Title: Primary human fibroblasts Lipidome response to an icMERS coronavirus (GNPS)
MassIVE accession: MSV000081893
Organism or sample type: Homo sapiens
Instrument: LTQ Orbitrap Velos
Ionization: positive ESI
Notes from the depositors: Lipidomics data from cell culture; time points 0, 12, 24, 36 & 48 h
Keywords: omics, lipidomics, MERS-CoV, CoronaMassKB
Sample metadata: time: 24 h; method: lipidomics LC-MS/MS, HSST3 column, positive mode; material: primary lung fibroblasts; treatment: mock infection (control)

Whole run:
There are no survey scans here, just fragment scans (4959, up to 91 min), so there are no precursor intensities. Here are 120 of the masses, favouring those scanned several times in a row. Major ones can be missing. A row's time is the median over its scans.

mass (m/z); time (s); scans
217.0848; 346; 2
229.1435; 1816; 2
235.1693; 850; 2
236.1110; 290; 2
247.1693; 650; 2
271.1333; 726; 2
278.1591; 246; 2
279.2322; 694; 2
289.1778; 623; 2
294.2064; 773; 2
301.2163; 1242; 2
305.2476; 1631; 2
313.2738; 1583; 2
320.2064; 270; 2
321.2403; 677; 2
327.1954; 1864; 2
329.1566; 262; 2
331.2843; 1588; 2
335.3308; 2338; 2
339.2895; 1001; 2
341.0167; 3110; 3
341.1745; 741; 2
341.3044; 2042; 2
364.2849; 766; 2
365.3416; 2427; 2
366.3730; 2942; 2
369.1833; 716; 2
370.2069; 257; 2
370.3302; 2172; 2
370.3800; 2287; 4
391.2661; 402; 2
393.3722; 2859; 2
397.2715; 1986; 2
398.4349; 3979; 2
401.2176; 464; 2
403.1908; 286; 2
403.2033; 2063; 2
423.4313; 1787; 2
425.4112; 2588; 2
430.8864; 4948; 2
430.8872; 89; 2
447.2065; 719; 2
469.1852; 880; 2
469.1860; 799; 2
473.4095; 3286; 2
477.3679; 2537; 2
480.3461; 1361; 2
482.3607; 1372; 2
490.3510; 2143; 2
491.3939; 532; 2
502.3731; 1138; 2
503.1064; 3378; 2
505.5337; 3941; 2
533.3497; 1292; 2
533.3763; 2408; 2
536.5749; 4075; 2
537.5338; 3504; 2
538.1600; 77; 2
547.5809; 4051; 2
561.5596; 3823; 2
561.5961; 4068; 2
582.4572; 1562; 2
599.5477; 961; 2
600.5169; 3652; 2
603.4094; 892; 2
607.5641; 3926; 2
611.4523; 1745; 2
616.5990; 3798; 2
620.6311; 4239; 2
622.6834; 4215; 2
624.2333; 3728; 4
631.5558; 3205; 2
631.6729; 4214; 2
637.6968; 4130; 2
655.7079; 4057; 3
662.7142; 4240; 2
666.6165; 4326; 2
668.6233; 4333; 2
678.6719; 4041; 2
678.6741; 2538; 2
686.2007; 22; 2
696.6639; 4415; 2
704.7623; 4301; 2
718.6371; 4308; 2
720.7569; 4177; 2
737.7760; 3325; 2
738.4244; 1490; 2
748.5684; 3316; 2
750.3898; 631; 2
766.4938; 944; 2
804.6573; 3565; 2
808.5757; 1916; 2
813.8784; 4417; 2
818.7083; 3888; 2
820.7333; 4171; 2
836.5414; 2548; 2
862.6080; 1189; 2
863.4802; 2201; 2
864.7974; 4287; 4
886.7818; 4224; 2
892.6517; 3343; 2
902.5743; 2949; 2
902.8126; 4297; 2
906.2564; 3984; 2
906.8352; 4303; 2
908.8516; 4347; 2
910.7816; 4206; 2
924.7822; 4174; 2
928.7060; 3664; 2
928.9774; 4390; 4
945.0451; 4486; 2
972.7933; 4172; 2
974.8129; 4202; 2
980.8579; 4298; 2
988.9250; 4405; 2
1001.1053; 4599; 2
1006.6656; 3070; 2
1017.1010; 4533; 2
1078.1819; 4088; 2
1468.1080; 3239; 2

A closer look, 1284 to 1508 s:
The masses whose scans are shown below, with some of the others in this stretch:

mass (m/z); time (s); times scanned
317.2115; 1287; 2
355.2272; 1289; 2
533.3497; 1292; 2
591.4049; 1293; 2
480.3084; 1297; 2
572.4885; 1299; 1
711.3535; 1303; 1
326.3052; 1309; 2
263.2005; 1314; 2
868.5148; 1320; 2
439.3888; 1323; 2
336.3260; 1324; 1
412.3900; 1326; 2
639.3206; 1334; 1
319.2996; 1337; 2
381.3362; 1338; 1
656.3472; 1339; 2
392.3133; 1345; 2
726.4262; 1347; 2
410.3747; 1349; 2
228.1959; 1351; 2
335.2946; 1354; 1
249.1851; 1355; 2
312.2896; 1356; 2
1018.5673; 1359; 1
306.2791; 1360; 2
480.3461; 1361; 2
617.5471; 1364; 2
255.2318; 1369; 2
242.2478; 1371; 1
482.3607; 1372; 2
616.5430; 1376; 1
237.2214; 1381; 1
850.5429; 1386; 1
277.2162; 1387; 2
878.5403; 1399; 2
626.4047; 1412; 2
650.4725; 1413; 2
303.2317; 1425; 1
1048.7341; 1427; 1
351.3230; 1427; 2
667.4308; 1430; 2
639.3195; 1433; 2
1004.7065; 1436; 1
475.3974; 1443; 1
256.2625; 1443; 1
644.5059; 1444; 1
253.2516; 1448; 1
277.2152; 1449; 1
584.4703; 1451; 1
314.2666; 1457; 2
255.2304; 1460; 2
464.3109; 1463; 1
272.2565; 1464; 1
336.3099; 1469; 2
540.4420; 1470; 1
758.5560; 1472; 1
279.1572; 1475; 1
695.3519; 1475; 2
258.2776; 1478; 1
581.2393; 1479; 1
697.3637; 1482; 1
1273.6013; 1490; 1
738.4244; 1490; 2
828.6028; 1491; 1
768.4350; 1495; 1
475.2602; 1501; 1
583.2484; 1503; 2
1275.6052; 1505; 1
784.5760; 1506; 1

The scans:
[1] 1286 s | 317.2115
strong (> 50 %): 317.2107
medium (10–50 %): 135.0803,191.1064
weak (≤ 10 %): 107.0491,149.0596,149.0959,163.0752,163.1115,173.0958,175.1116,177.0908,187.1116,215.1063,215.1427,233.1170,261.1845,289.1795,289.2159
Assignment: Ion formula C20H29O3+; adduct and structure open. Confidence 0.99.
Peaks: 317.2107 C20H29O3+ (precursor); 289.2159 C19H29O2+ loss of CO; 289.1795 C18H25O3+ loss of C2H4; 261.1845 C17H25O2+ loss of C3H4O; 233.1170 C14H17O3+ loss of C6H12; 215.1427 C15H19O+ loss of C5H10O2; 215.1063 C14H15O2+ loss of C6H14O; 191.1064 C12H15O2+ loss of C8H14O; 187.1116 C13H15O+ loss of C7H14O2; 177.0908 C11H13O2+ loss of C9H16O; 175.1116 C12H15O+ loss of C8H14O2; 173.0958 C12H13O+ loss of C8H16O2; 163.1115 C11H15O+ loss of C9H14O2; 163.0752 C10H11O2+ loss of C10H18O; 149.0959 C10H13O+ loss of C10H16O2; 149.0596 C9H9O2+ loss of C11H20O; 135.0803 C9H11O+ loss of C11H18O2; 107.0491 C7H7O+

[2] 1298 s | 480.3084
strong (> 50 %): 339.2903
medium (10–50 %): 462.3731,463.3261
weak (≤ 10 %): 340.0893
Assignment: Fragments are those of a lysophosphatidylethanolamine. Mass fits LPE 18:1, C23H46NO7P, as [M+H]+.
Peaks: 339.2903 C21H39O3+ loss of C2H8NO4P

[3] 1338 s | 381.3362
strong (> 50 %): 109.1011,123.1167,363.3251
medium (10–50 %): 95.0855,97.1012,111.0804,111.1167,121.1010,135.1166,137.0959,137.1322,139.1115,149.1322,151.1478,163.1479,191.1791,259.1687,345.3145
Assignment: C24H45O3+; most likely C24H44O3 as [M+H]+. No structure assigned. Confidence 0.81.
Peaks: 363.3251 C24H43O2+ loss of H2O; 345.3145 C24H41O+ loss of 2 H2O; 191.1791 C14H23+ loss of C10H22O3; 163.1479 C12H19+; 151.1478 C11H19+; 149.1322 C11H17+; 139.1115 C9H15O+; 137.1322 C10H17+; 137.0959 C9H13O+; 135.1166 C10H15+; 123.1167 C9H15+; 121.1010 C9H13+; 111.1167 C8H15+; 111.0804 C7H11O+; 109.1011 C8H13+; 97.1012 C7H13+; 95.0855 C7H11+

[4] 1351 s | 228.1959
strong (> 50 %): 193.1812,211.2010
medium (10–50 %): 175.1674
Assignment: C13H26NO2+; most likely C13H25NO2 as [M+H]+. No structure assigned. This scan alone may not settle the call. Confidence 0.90.
Peaks: 175.1674 C10H23O2+ loss of C3H3N
Structure candidates for C13H25NO2 [M+H]+, most likely first: 13-aminotridec-8-enoic acid, NCCCCC=CCCCCCCC(=O)O (0.46); not listed (0.54)

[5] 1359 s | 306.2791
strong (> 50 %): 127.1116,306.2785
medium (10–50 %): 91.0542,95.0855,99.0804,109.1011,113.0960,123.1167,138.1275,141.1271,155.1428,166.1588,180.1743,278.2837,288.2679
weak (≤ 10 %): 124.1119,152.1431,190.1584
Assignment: Ion formula C20H36NO+; adduct and structure open. Confidence 0.98.
Peaks: 306.2785 C20H36NO+ (precursor); 288.2679 C20H34N+ loss of H2O; 278.2837 C19H36N+ loss of CO; 190.1584 C13H20N+ loss of C7H16O; 180.1743 C12H22N+ loss of C8H14O; 166.1588 C11H20N+ loss of C9H16O; 155.1428 C10H19O+ loss of C10H17N; 152.1431 C10H18N+ loss of C10H18O; 141.1271 C9H17O+ loss of C11H19N; 138.1275 C9H16N+ loss of C11H20O; 127.1116 C8H15O+ loss of C12H21N; 124.1119 C8H14N+ loss of C12H22O; 123.1167 C9H15+ loss of C11H21NO; 113.0960 C7H13O+ loss of C13H23N; 109.1011 C8H13+ loss of C12H23NO; 99.0804 C6H11O+; 95.0855 C7H11+; 91.0542 C7H7+

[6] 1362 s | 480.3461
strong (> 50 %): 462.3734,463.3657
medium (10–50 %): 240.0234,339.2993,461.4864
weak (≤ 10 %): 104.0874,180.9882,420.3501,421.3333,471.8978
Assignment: Ion formula C24H51NO6P+; adduct and structure open. This scan alone may not settle the call.

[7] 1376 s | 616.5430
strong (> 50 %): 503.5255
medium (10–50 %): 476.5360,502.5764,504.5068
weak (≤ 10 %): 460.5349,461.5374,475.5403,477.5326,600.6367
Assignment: Reads as inorganic or metal-containing ion. Confidence 0.80.

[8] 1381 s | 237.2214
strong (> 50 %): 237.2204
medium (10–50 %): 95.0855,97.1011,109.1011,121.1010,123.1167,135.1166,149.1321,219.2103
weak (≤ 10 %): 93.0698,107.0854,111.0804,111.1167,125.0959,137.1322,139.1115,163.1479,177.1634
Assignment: Ion formula C16H29O+; adduct and structure open. Confidence 1.00.
Peaks: 237.2204 C16H29O+ (precursor); 219.2103 C16H27+ loss of H2O; 177.1634 C13H21+ loss of C3H8O; 163.1479 C12H19+ loss of C4H10O; 149.1321 C11H17+ loss of C5H12O; 139.1115 C9H15O+ loss of C7H14; 137.1322 C10H17+ loss of C6H12O; 135.1166 C10H15+ loss of C6H14O; 125.0959 C8H13O+ loss of C8H16; 123.1167 C9H15+ loss of C7H14O; 121.1010 C9H13+ loss of C7H16O; 111.1167 C8H15+ loss of C8H14O; 111.0804 C7H11O+ loss of C9H18; 109.1011 C8H13+ loss of C8H16O; 107.0854 C8H11+ loss of C8H18O; 97.1011 C7H13+ loss of C9H16O; 95.0855 C7H11+ loss of C9H18O; 93.0698 C7H9+ loss of C9H20O

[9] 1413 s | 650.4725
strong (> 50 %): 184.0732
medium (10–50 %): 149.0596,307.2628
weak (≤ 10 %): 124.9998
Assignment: [M+H]+ of PC 26:0, C34H68NO8P (rule-based lipid annotation). Only the total of carbons and double bonds is known.
Peaks: 307.2628 C20H35O2+; 184.0732 C5H15NO4P+; 149.0596 C9H9O2+

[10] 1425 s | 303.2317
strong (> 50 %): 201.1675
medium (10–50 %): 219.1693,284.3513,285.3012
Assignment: Ion formula C20H31O2+; adduct and structure open. This scan alone may not settle the call. Much of the strong signal is not assigned to this ion.

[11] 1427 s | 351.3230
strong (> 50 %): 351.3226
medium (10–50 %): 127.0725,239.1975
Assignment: C19H39N6+; most likely C19H38N6 as [M+H]+. No structure assigned. Confidence 0.80.
Peaks: 351.3226 C19H39N6+ (precursor); 239.1975 C11H23N6+ loss of C8H16
Structure candidates for C19H38N6 [M+H]+, most likely first: CC(C)(C)CC(C)(C)Nc1nc(N)nc(NC(C)(C)CC(C)(C)C)n1 (in silico) (0.18); not listed (0.82)

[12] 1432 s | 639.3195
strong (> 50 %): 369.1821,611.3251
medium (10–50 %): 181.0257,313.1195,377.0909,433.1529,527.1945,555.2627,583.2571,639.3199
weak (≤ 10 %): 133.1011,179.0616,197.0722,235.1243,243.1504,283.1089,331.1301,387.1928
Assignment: Ranked ion formulas (unconfirmed): C42H43N2O4+ 0.19. Neutral losses: CO to 611.3251, C4H8 to 583.2571.

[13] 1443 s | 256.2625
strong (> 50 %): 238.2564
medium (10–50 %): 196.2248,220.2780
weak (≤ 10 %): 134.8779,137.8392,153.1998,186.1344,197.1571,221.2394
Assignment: Best ion formula, uncertain: C16H34NO+. This scan alone may not settle the call.

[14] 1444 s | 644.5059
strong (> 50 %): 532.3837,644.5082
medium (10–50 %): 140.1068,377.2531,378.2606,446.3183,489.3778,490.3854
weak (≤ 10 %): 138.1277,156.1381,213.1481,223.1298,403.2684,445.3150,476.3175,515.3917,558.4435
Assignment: Ranked ion formulas (unconfirmed): C36H70NO8+ 0.80. The first would be C36H69NO8 as [M+H]+. If C36H70NO8+: fragment formulas: 532.3837 C28H54NO8+, 489.3778 C27H53O7+, 445.3150 C24H45O7+, 403.2684 C21H39O7+, 377.2531 C19H37O7+, 213.1481 C12H21O3+, 156.1381 C9H18NO+, 140.1068 C8H14NO+, 138.1277 C9H16N+.

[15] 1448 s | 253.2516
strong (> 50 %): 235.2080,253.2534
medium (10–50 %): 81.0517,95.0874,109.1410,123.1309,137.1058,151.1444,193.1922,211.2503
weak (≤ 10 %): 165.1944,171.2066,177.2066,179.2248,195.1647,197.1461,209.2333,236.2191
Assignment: Ion formula C17H33O+; adduct and structure open. This scan alone may not settle the call. Much of the strong signal is not assigned to this ion.

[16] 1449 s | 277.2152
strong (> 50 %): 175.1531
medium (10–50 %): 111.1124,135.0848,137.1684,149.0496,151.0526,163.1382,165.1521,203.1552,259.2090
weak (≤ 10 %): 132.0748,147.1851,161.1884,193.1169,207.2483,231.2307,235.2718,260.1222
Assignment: Best ion formula, uncertain: C18H29O2+. This scan alone may not settle the call. Much of the strong signal is not assigned to this ion.

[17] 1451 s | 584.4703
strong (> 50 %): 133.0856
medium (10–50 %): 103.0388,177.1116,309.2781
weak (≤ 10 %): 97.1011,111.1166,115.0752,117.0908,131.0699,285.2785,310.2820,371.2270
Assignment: C30H66NO9+; most likely C30H62O9 as [M+NH4]+. No structure assigned. Confidence 0.93.
Peaks: 309.2781 C20H37O2+; 177.1116 C8H17O4+; 133.0856 C6H13O3+; 117.0908 C6H13O2+; 111.1166 C8H15+; 103.0388 C4H7O3+; 97.1011 C7H13+
Structure candidates for C30H62O9 [M+NH4]+, most likely first: CCCCCCCCCCCCCCOCCOCCOCCOCCOCCOCCOCCOCCO (0.57); not listed (0.43)

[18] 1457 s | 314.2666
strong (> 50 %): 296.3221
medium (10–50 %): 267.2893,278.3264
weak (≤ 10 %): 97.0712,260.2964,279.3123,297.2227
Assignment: Best ion formula, uncertain: C18H36NO3+. This scan alone may not settle the call. Much of the strong signal is not assigned to this ion.

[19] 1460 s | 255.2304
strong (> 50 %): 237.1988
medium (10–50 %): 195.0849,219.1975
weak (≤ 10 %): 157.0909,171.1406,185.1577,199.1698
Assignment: Ion formula C16H31O2+; adduct and structure open. This scan alone may not settle the call. Much of the strong signal is not assigned to this ion.

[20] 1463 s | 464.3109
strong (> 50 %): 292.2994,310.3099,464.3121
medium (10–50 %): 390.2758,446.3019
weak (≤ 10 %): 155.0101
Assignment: Lipid LPE O-18:2 (C23H46NO6P, [M+H]+); chains and positions are not fixed. Confidence 0.95.
Peaks: 464.3121 C23H47NO6P+ (precursor); 446.3019 C23H45NO5P+ loss of H2O; 390.2758 C20H41NO4P+ loss of C3H6O2; 310.3099 C20H40NO+ loss of C3H7O5P; 292.2994 C20H38N+ loss of C3H9O6P; 155.0101 C3H8O5P+

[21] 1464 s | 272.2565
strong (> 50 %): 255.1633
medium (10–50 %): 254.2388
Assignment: Best ion formula, uncertain: C16H34NO2+. Much of the strong signal is not assigned to this ion.

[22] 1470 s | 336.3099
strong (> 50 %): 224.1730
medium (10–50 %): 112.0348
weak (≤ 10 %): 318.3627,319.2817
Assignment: Ion formula C19H38N5+; adduct and structure open. This scan alone may not settle the call. Much of the strong signal is not assigned to this ion.

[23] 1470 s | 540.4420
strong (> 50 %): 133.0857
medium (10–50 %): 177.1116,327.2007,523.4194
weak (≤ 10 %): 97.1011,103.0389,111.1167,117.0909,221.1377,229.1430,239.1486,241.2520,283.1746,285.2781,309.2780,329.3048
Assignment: [M+NH4]+ of C28H58O8; a weak lead is CCCCCCCCCCCCCCOCCOCCOCCOCCOCCOCCOCCO or something close to it. Confidence 0.53. Likely class: Organooxygen compounds.
Peaks: 523.4194 C28H59O8+ loss of NH3; 327.2007 C14H31O8+; 285.2781 C18H37O2+; 283.1746 C12H27O7+; 229.1430 C12H21O4+; 117.0909 C6H13O2+; 111.1167 C8H15+; 103.0389 C4H7O3+; 97.1011 C7H13+

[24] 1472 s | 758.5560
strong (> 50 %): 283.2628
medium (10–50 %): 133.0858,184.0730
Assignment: C38H80NO13+; most likely C38H76O13 as [M+NH4]+. No structure assigned. Confidence 0.92.
Peaks: 283.2628 C18H35O2+; 133.0858 C6H13O3+
Structure candidates for C38H76O13 [M+NH4]+, most likely first: CCCCCCCCCCCCCCCC(=O)OCCOCCOCCOCCOCCOCCOCCOCCOCCOCCOCCO (0.61); not listed (0.39)

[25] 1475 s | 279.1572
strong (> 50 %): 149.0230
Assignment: [M+H]+ of C16H22O4; a weak lead is Dibutyl phthalate, CCCCOC(=O)c1ccccc1C(=O)OCCCC or something close to it. Confidence 0.52.
Peaks: 149.0230 C8H5O3+ loss of C8H18O

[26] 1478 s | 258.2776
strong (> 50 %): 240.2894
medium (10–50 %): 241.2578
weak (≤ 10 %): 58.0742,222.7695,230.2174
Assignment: Best ion formula, uncertain: C16H36NO+. This scan alone may not settle the call. Much of the strong signal is not assigned to this ion.

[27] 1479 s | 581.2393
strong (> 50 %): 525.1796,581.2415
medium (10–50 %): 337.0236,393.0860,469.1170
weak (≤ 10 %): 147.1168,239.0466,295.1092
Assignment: Ranked ion formulas (unconfirmed): C25H41O15+ 0.25. Neutral losses: C4H8 to 525.1796. By mass alone: 147.1168 C11H15+.

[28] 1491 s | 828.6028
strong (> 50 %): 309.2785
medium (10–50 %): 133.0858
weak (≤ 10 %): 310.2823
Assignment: [M+NH4]+ of C42H82O14; a weak lead is CCCCCCCCC=CCCCCCCCC(=O)OCCOCCOCCOCCOCCOCCOCCOCCOCCOCCOCCOCCO or something close to it. Confidence 0.51.
Peaks: 309.2785 C20H37O2+; 133.0858 C6H13O3+
Structure candidates for C42H82O14 [M+NH4]+, most likely first: CCCCCCCCC=CCCCCCCCC(=O)OCCOCCOCCOCCOCCOCCOCCOCCOCCOCCOCCOCCO (0.40); CCCCCCCCC=CCCCCCCCC(=O)C(O)COCCOCCOCCOCCOCCOCCOCCOCCOCCOCCOCCO (0.05); not listed (0.55)

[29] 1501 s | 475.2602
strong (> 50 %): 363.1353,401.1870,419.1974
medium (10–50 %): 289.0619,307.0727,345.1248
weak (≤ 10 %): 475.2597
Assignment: Ranked ion formulas (unconfirmed): C34H35O2+ 0.67; C29H35N2O4+ 0.17; C26H39N2O4S+ 0.11. If C34H35O2+: peaks explained: 419.1974 C30H27O2+, 401.1870 C30H25O+, 363.1353 C26H19O2+, 345.1248 C26H17O+. Neutral losses: C4H8 to 419.1974.

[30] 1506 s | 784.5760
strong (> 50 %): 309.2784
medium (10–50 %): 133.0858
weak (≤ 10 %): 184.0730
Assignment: C40H82NO13+; most likely C40H78O13 as [M+NH4]+. No structure assigned. This scan alone may not settle the call. Confidence 0.77.
Peaks: 309.2784 C20H37O2+; 133.0858 C6H13O3+
Structure candidates for C40H78O13 [M+NH4]+, most likely first: CCCCCCCCC=CCCCCCCCC(=O)OCCOCCOCCOCCOCCOCCOCCOCCOCCOCCOCCO (in silico) (0.13); not listed (0.87)

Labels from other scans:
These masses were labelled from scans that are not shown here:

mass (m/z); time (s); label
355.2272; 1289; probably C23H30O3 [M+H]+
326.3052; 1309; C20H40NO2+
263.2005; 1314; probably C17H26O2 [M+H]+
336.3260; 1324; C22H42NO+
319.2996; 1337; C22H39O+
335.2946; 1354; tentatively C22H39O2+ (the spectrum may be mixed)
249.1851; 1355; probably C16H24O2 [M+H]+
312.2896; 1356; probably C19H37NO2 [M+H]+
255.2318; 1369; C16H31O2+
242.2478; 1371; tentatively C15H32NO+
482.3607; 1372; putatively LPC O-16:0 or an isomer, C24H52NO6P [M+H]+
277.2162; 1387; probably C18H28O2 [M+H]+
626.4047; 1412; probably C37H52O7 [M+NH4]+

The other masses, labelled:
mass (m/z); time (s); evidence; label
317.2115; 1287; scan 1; C20H29O3+
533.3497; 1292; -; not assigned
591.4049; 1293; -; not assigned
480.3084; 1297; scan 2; LPE 18:1, C23H46NO7P [M+H]+
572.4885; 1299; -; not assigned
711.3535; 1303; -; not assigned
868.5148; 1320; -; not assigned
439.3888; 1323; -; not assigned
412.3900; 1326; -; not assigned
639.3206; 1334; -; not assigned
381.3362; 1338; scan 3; probably C24H44O3 [M+H]+
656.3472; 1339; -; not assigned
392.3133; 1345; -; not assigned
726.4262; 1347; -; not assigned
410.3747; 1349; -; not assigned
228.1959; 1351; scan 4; probably C13H25NO2 [M+H]+
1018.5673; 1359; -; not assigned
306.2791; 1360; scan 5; C20H36NO+
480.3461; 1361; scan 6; probably C24H51NO6P+
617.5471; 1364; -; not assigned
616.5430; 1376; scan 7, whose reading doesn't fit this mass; not assigned
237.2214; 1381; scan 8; C16H29O+
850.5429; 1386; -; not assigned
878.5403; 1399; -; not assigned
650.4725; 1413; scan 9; PC 26:0, C34H68NO8P [M+H]+
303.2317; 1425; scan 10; probably C20H31O2+ (the spectrum may be mixed)
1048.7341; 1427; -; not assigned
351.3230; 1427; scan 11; probably C19H38N6 [M+H]+
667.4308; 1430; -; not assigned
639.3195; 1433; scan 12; not assigned
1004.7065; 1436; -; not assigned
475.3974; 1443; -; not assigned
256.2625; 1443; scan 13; tentatively C16H34NO+
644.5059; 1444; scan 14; not assigned
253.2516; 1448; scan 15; probably C17H33O+ (the spectrum may be mixed)
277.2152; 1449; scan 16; tentatively C18H29O2+ (the spectrum may be mixed)
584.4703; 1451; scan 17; probably C30H62O9 [M+NH4]+
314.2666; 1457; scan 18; tentatively C18H36NO3+ (the spectrum may be mixed)
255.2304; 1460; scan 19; probably C16H31O2+ (the spectrum may be mixed)
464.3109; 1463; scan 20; LPE O-18:2, C23H46NO6P [M+H]+
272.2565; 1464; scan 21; tentatively C16H34NO2+ (the spectrum may be mixed)
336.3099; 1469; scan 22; probably C19H38N5+ (the spectrum may be mixed)
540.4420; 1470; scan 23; tentatively CCCCCCCCCCCCCCOCCOCCOCCOCCOCCOCCOCCO or an isomer, C28H58O8 [M+NH4]+, usually a lab contaminant
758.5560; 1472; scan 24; probably C38H76O13 [M+NH4]+
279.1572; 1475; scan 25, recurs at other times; tentatively Dibutyl phthalate or an isomer, C16H22O4 [M+H]+, usually a lab contaminant (perhaps background, or a peak's tail)
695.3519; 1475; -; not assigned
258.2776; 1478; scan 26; tentatively C16H36NO+ (the spectrum may be mixed)
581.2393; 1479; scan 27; not assigned
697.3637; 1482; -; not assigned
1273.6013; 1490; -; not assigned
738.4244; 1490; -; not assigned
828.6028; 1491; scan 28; tentatively CCCCCCCCC=CCCCCCCCC(=O)OCCOCCOCCOCCOCCOCCOCCOCCOCCOCCOCCOCCO or an isomer, C42H82O14 [M+NH4]+, usually a lab contaminant
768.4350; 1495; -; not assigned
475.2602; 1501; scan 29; not assigned
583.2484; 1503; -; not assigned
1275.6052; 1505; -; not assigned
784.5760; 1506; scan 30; probably C40H78O13 [M+NH4]+